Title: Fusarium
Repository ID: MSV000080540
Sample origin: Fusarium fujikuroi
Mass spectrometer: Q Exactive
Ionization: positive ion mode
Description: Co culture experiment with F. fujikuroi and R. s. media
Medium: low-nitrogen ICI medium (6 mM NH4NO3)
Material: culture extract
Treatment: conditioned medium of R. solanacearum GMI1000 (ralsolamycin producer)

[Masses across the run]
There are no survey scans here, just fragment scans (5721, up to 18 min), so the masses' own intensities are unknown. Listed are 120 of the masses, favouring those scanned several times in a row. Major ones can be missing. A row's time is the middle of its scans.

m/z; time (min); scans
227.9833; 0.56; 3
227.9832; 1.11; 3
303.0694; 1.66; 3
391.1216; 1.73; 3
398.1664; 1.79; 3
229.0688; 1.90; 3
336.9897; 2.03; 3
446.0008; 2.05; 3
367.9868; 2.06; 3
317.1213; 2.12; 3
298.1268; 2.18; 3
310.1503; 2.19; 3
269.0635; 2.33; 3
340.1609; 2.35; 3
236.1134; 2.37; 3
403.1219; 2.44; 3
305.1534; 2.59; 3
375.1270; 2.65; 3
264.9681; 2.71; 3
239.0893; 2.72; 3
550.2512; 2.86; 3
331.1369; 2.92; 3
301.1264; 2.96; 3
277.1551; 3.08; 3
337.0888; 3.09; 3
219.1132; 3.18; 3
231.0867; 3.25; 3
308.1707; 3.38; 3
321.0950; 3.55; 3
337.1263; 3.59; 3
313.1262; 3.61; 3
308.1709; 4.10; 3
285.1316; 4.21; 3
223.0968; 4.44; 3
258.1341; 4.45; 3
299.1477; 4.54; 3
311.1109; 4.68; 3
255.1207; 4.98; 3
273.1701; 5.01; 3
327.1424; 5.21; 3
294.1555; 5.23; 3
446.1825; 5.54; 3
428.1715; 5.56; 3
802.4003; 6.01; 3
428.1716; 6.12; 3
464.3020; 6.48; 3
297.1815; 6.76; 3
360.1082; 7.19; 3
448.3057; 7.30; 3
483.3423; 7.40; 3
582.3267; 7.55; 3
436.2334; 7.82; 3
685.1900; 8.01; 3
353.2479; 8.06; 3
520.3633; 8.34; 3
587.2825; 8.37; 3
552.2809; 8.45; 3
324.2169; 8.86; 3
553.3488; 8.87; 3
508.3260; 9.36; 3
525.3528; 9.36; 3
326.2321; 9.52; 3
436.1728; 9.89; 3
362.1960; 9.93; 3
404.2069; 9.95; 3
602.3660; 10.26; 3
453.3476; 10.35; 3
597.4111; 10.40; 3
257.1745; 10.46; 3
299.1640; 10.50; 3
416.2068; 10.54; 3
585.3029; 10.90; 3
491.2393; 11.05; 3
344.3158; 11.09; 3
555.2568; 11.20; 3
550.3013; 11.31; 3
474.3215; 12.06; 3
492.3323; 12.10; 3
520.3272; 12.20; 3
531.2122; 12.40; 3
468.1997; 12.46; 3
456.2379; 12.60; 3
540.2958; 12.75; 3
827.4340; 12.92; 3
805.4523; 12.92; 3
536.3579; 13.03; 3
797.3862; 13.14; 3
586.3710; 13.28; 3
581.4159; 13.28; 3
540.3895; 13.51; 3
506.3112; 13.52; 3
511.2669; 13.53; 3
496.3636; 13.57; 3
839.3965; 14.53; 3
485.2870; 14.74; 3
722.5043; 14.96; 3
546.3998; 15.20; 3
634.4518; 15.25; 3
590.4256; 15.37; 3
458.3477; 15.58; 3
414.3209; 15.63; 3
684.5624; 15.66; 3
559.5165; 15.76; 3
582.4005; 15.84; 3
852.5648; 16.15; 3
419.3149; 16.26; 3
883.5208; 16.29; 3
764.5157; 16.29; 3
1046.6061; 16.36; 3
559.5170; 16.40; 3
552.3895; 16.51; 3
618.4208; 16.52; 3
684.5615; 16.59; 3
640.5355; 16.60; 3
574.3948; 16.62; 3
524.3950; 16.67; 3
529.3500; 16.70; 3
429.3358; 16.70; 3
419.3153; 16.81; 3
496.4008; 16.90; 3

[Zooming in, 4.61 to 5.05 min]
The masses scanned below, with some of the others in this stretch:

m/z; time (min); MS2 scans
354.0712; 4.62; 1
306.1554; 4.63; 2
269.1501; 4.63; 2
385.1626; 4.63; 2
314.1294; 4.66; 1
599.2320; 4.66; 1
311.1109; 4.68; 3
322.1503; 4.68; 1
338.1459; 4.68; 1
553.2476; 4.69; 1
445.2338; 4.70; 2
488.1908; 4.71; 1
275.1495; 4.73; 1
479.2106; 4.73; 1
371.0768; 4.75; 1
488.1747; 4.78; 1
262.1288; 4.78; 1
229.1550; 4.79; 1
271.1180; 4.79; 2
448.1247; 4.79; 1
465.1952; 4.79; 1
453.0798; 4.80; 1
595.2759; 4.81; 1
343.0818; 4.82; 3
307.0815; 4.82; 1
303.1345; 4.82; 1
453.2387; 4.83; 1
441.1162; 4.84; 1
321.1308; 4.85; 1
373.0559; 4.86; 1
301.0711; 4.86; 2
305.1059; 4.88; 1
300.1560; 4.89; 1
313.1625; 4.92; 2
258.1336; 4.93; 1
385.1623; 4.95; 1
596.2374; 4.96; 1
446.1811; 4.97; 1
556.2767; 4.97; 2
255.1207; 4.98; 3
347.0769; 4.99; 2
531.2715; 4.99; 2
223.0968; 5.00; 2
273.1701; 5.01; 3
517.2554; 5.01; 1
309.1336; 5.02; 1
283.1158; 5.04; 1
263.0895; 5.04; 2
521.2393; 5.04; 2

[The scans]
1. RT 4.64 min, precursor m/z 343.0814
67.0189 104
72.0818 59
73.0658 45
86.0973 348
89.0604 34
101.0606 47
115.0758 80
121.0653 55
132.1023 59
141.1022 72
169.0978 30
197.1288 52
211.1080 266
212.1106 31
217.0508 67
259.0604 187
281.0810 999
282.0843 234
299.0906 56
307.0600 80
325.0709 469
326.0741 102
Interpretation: Losses from the precursor: H2O to 325.0709. Low-mass fragments fit 132.1023 C6H14NO2+, 121.0653 C8H9O+, 115.0758 C6H11O2+, 86.0973 C5H12N+.

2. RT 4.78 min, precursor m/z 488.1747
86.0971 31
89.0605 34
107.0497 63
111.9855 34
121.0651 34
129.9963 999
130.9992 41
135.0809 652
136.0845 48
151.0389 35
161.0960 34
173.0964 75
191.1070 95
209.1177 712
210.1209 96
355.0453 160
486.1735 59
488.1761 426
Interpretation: Low-mass fragments fit 135.0809 C9H11O+, 107.0497 C7H7O+.

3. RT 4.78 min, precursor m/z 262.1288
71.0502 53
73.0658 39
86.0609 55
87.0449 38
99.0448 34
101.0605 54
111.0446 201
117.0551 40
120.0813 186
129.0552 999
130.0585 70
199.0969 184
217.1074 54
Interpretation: Likely formula C11H16O6 ([M+NH4]+, ion C11H20NO6+).
Annotated peaks: 217.1074: C10H17O5+ (CH3NO lost); 199.0969: C10H15O4+ (CH5NO2 lost); 129.0552: C6H9O3+; 117.0551: C5H9O3+; 111.0446: C6H7O2+; 101.0605: C5H9O2+; 71.0502: C4H7O+

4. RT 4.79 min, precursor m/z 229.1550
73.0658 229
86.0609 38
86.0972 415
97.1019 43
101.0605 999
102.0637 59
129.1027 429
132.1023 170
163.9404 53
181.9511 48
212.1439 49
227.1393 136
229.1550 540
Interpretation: Ion formula probably C11H21N2O3+. Another ion of the same compound would help confirm this.
Annotated peaks: 229.1550: precursor; 132.1023: C6H14NO2+ (C5H7NO lost); 129.1027: C6H13N2O+; 101.0605: C5H9O2+; 97.1019: C7H13+; 86.0972: C5H12N+; 73.0658: C4H9O+

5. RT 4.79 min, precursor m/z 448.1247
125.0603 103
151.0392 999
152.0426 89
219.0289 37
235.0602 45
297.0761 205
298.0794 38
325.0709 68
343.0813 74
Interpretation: Low-mass fragments fit 125.0603 C7H9O2+.

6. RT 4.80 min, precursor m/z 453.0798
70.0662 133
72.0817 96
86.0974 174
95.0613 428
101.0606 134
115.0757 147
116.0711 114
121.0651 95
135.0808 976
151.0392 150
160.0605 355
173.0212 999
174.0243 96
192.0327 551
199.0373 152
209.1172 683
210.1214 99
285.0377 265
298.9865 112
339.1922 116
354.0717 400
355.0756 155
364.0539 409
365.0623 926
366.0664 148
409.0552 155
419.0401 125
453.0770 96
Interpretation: Low-mass fragments fit 135.0808 C9H11O+, 121.0651 C8H9O+, 116.0711 C5H10NO2+, 115.0757 C6H11O2+, 101.0606 C5H9O2+, 95.0613 C5H7N2+, 86.0974 C5H12N+, 72.0817 C4H10N+.

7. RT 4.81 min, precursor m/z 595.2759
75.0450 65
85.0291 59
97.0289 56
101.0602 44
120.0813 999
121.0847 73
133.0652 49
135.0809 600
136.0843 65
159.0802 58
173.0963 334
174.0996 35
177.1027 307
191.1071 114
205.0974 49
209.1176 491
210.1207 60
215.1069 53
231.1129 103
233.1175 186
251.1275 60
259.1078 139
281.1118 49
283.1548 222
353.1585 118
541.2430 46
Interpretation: Low-mass fragments fit 135.0809 C9H11O+, 120.0813 C8H10N+, 97.0289 C5H5O2+, 85.0291 C4H5O2+, 75.0450 C3H7O2+.

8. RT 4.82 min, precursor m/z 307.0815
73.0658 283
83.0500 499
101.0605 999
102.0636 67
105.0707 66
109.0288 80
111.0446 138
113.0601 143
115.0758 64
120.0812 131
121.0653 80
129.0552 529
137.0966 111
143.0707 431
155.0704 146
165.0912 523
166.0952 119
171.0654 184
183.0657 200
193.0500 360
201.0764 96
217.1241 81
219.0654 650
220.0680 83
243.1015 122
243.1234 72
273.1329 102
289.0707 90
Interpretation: The ion is best explained as C15H15O7+.
Annotated peaks: 289.0707: C15H13O6+ (H2O lost); 219.0654: C12H11O4+ (C3H4O3 lost); 193.0500: C10H9O4+; 183.0657: C9H11O4+; 171.0654: C8H11O4+; 155.0704: C8H11O3+; 143.0707: C7H11O3+; 129.0552: C6H9O3+; 121.0653: C8H9O+; 113.0601: C6H9O2+; 111.0446: C6H7O2+; 109.0288: C6H5O2+; 105.0707: C8H9+; 101.0605: C5H9O2+; 83.0500: C5H7O+; 73.0658: C4H9O+

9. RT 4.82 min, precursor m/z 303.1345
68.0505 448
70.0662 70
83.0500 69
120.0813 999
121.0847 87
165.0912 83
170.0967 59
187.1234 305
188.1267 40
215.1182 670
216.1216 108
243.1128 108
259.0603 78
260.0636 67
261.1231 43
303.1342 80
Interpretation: Likely formula C16H18N2O4 ([M+H]+, ion C16H19N2O4+). Class: Carboxylic acids and derivatives.
Annotated peaks: 303.1342: precursor; 261.1231: C14H17N2O3+ (C2H2O lost); 243.1128: C14H15N2O2+ (C2H4O2 lost); 215.1182: C13H15N2O+ (C3H4O3 lost); 187.1234: C12H15N2+; 170.0967: C12H12N+; 165.0912: C10H13O2+; 120.0813: C8H10N+; 83.0500: C5H7O+; 70.0662: C4H8N+; 68.0505: C4H6N+

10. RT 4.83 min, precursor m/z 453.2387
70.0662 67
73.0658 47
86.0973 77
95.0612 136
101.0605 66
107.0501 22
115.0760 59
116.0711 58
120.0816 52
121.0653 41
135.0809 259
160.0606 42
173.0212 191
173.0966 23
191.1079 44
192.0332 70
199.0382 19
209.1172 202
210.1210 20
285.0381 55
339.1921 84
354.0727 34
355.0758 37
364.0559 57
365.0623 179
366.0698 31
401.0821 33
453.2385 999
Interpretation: Low-mass fragments fit 135.0809 C9H11O+, 121.0653 C8H9O+, 120.0816 C8H10N+, 116.0711 C5H10NO2+, 115.0760 C6H11O2+, 107.0501 C7H7O+, 101.0605 C5H9O2+, 95.0612 C5H7N2+, 86.0973 C5H12N+.

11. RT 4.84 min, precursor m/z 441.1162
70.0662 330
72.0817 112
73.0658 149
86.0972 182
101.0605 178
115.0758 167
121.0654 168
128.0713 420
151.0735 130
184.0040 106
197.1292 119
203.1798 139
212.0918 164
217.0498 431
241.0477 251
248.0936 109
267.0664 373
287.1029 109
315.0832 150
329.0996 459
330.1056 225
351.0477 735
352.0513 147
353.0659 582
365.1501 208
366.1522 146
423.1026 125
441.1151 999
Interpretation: Low-mass fragments fit 128.0713 C6H10NO2+, 121.0654 C8H9O+, 115.0758 C6H11O2+, 101.0605 C5H9O2+, 86.0972 C5H12N+, 73.0658 C4H9O+, 72.0817 C4H10N+.

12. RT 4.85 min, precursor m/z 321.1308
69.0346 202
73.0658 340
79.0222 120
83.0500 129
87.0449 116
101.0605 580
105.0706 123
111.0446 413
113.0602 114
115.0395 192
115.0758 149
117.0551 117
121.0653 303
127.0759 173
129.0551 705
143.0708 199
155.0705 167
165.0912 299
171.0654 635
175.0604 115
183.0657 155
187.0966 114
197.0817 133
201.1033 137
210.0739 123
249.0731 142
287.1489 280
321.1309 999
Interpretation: Low-mass fragments fit 143.0708 C7H11O3+, 129.0551 C6H9O3+, 127.0759 C7H11O2+, 121.0653 C8H9O+, 117.0551 C5H9O3+, 115.0758 C6H11O2+, 115.0395 C5H7O3+, 113.0602 C6H9O2+, 111.0446 C6H7O2+, 105.0706 C8H9+, 101.0605 C5H9O2+, 87.0449 C4H7O2+, 83.0500 C5H7O+, 73.0658 C4H9O+.

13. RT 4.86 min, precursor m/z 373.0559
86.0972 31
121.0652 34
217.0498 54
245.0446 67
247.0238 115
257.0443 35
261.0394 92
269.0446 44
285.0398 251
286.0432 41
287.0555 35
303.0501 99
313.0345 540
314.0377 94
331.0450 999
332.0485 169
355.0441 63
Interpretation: Ion formula probably C18H13O9+.
Annotated peaks: 355.0441: C18H11O8+ (H2O lost); 331.0450: C16H11O8+ (C2H2O lost); 313.0345: C16H9O7+ (C2H4O2 lost); 303.0501: C15H11O7+ (C3H2O2 lost); 285.0398: C15H9O6+ (C3H4O3 lost); 269.0446: C15H9O5+; 261.0394: C13H9O6+; 247.0238: C12H7O6+; 245.0446: C13H9O5+; 217.0498: C12H9O4+

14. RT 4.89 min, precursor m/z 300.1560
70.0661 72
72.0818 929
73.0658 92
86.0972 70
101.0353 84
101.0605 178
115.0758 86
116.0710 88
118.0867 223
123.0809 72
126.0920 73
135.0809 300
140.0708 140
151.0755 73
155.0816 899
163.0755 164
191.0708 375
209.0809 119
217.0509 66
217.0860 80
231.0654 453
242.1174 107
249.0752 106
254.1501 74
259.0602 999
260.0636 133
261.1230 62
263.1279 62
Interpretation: Ion formula probably C13H22N3O5+. This spectrum alone may not be enough to confirm it.
Annotated peaks: 254.1501: C12H20N3O3+ (CH2O2 lost); 209.0809: C11H13O4+ (C2H9N3O lost); 191.0708: C11H11O3+; 163.0755: C10H11O2+; 155.0816: C7H11N2O2+; 151.0755: C9H11O2+; 140.0708: C7H10NO2+; 135.0809: C9H11O+; 126.0920: C7H12NO+; 123.0809: C8H11O+; 118.0867: C5H12NO2+; 116.0710: C5H10NO2+; 115.0758: C6H11O2+; 101.0605: C5H9O2+; 101.0353: C3H5N2O2+; 86.0972: C5H12N+; 73.0658: C4H9O+; 72.0818: C4H10N+; 70.0661: C4H8N+

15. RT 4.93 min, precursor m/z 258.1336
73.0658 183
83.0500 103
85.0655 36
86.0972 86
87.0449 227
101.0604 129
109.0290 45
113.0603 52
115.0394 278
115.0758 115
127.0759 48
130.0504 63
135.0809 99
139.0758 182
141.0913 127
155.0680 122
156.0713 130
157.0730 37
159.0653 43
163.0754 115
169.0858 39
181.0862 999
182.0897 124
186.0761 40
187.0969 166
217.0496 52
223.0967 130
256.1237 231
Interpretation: Likely formula C12H16O5 ([M+NH4]+, ion C12H20NO5+).
Annotated peaks: 223.0967: C12H15O4+ (H2O + NH3 lost); 187.0969: C9H15O4+ (C3H5NO lost); 181.0862: C10H13O3+ (C2H7NO2 lost); 163.0754: C10H11O2+; 159.0653: C7H11O4+ (C5H9NO lost); 141.0913: C8H13O2+; 139.0758: C8H11O2+; 135.0809: C9H11O+; 127.0759: C7H11O2+; 115.0758: C6H11O2+; 115.0394: C5H7O3+; 113.0603: C6H9O2+; 109.0290: C6H5O2+; 101.0604: C5H9O2+; 87.0449: C4H7O2+; 83.0500: C5H7O+; 73.0658: C4H9O+

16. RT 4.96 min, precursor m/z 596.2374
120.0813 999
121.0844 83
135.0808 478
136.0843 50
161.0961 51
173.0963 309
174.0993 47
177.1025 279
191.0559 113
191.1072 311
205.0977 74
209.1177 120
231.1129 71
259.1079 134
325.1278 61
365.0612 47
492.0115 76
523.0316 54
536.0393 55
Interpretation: Low-mass fragments fit 135.0808 C9H11O+, 120.0813 C8H10N+.

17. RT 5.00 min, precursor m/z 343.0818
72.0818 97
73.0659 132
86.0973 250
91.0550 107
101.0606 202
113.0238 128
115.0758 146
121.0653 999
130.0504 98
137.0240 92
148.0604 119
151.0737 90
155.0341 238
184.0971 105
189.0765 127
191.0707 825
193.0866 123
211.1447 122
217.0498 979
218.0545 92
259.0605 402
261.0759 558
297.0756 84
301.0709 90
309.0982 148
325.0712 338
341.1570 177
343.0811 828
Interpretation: Losses from the precursor: H2O to 325.0712. Low-mass fragments fit 130.0504 C5H8NO3+, 121.0653 C8H9O+, 115.0758 C6H11O2+, 113.0238 C5H5O3+, 101.0606 C5H9O2+, 91.0550 C7H7+, 86.0973 C5H12N+, 72.0818 C4H10N+.

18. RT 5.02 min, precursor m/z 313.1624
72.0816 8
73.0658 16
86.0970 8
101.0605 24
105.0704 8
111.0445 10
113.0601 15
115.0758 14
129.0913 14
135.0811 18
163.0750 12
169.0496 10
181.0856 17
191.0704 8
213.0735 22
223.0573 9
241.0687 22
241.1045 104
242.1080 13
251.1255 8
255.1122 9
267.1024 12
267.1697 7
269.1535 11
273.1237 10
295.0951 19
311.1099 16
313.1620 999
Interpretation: Likely formula C14H26O6 ([M+Na]+, ion C14H26NaO6+). This scan alone may not settle the call.
Annotated peaks: 313.1620: precursor; 251.1255: C12H20NaO4+ (C2H6O2 lost); 241.1045: C10H18NaO5+ (C4H8O lost); 241.0687: C9H14NaO6+ (C5H12 lost); 213.0735: C8H14NaO5+; 169.0496: C8H9O4+; 163.0750: C10H11O2+; 135.0811: C9H11O+; 129.0913: C7H13O2+; 115.0758: C6H11O2+; 113.0601: C6H9O2+; 111.0445: C6H7O2+; 105.0704: C8H9+; 101.0605: C5H9O2+; 73.0658: C4H9O+

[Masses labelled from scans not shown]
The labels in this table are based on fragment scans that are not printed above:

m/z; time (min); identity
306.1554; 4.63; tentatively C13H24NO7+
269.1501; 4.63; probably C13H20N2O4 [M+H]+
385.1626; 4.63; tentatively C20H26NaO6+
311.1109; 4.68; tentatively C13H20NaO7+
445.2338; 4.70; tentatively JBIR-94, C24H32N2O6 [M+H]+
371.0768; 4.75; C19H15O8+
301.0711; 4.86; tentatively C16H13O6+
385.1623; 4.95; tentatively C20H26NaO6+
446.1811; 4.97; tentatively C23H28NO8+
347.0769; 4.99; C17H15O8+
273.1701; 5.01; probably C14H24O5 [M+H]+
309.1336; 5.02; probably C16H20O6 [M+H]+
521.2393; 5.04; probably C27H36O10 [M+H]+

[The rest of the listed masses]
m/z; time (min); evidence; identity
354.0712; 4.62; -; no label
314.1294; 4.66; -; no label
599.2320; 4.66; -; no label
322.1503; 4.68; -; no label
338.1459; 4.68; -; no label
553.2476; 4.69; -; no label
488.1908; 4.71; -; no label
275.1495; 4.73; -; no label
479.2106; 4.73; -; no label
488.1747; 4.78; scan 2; no label
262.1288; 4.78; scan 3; probably C11H16O6 [M+NH4]+
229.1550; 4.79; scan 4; tentatively C11H21N2O3+
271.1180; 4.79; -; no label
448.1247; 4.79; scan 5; no label
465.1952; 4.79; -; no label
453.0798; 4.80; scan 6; no label
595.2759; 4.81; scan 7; no label
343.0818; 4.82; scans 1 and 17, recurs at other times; no label (perhaps background, or a peak's tail)
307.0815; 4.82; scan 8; C15H15O7+
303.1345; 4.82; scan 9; probably C16H18N2O4 [M+H]+
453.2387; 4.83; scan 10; no label
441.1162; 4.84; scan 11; no label
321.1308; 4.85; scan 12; no label
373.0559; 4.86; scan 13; tentatively C18H13O9+
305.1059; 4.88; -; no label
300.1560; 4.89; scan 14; tentatively C13H22N3O5+
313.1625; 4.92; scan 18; probably C14H26O6 [M+Na]+
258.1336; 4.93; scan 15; probably C12H16O5 [M+NH4]+
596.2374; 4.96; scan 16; no label
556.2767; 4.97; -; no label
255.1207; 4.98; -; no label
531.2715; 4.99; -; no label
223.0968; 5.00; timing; probably [M+H-H2O]+ of the molecule that gives 258.1336 (C12H16O5)
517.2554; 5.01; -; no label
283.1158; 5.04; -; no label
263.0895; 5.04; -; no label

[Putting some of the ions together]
- At 4.93 min, 2 masses probably come from one molecule, C12H16O5: 258.1336 [M+NH4]+ and 223.0968 [M+H-H2O]+.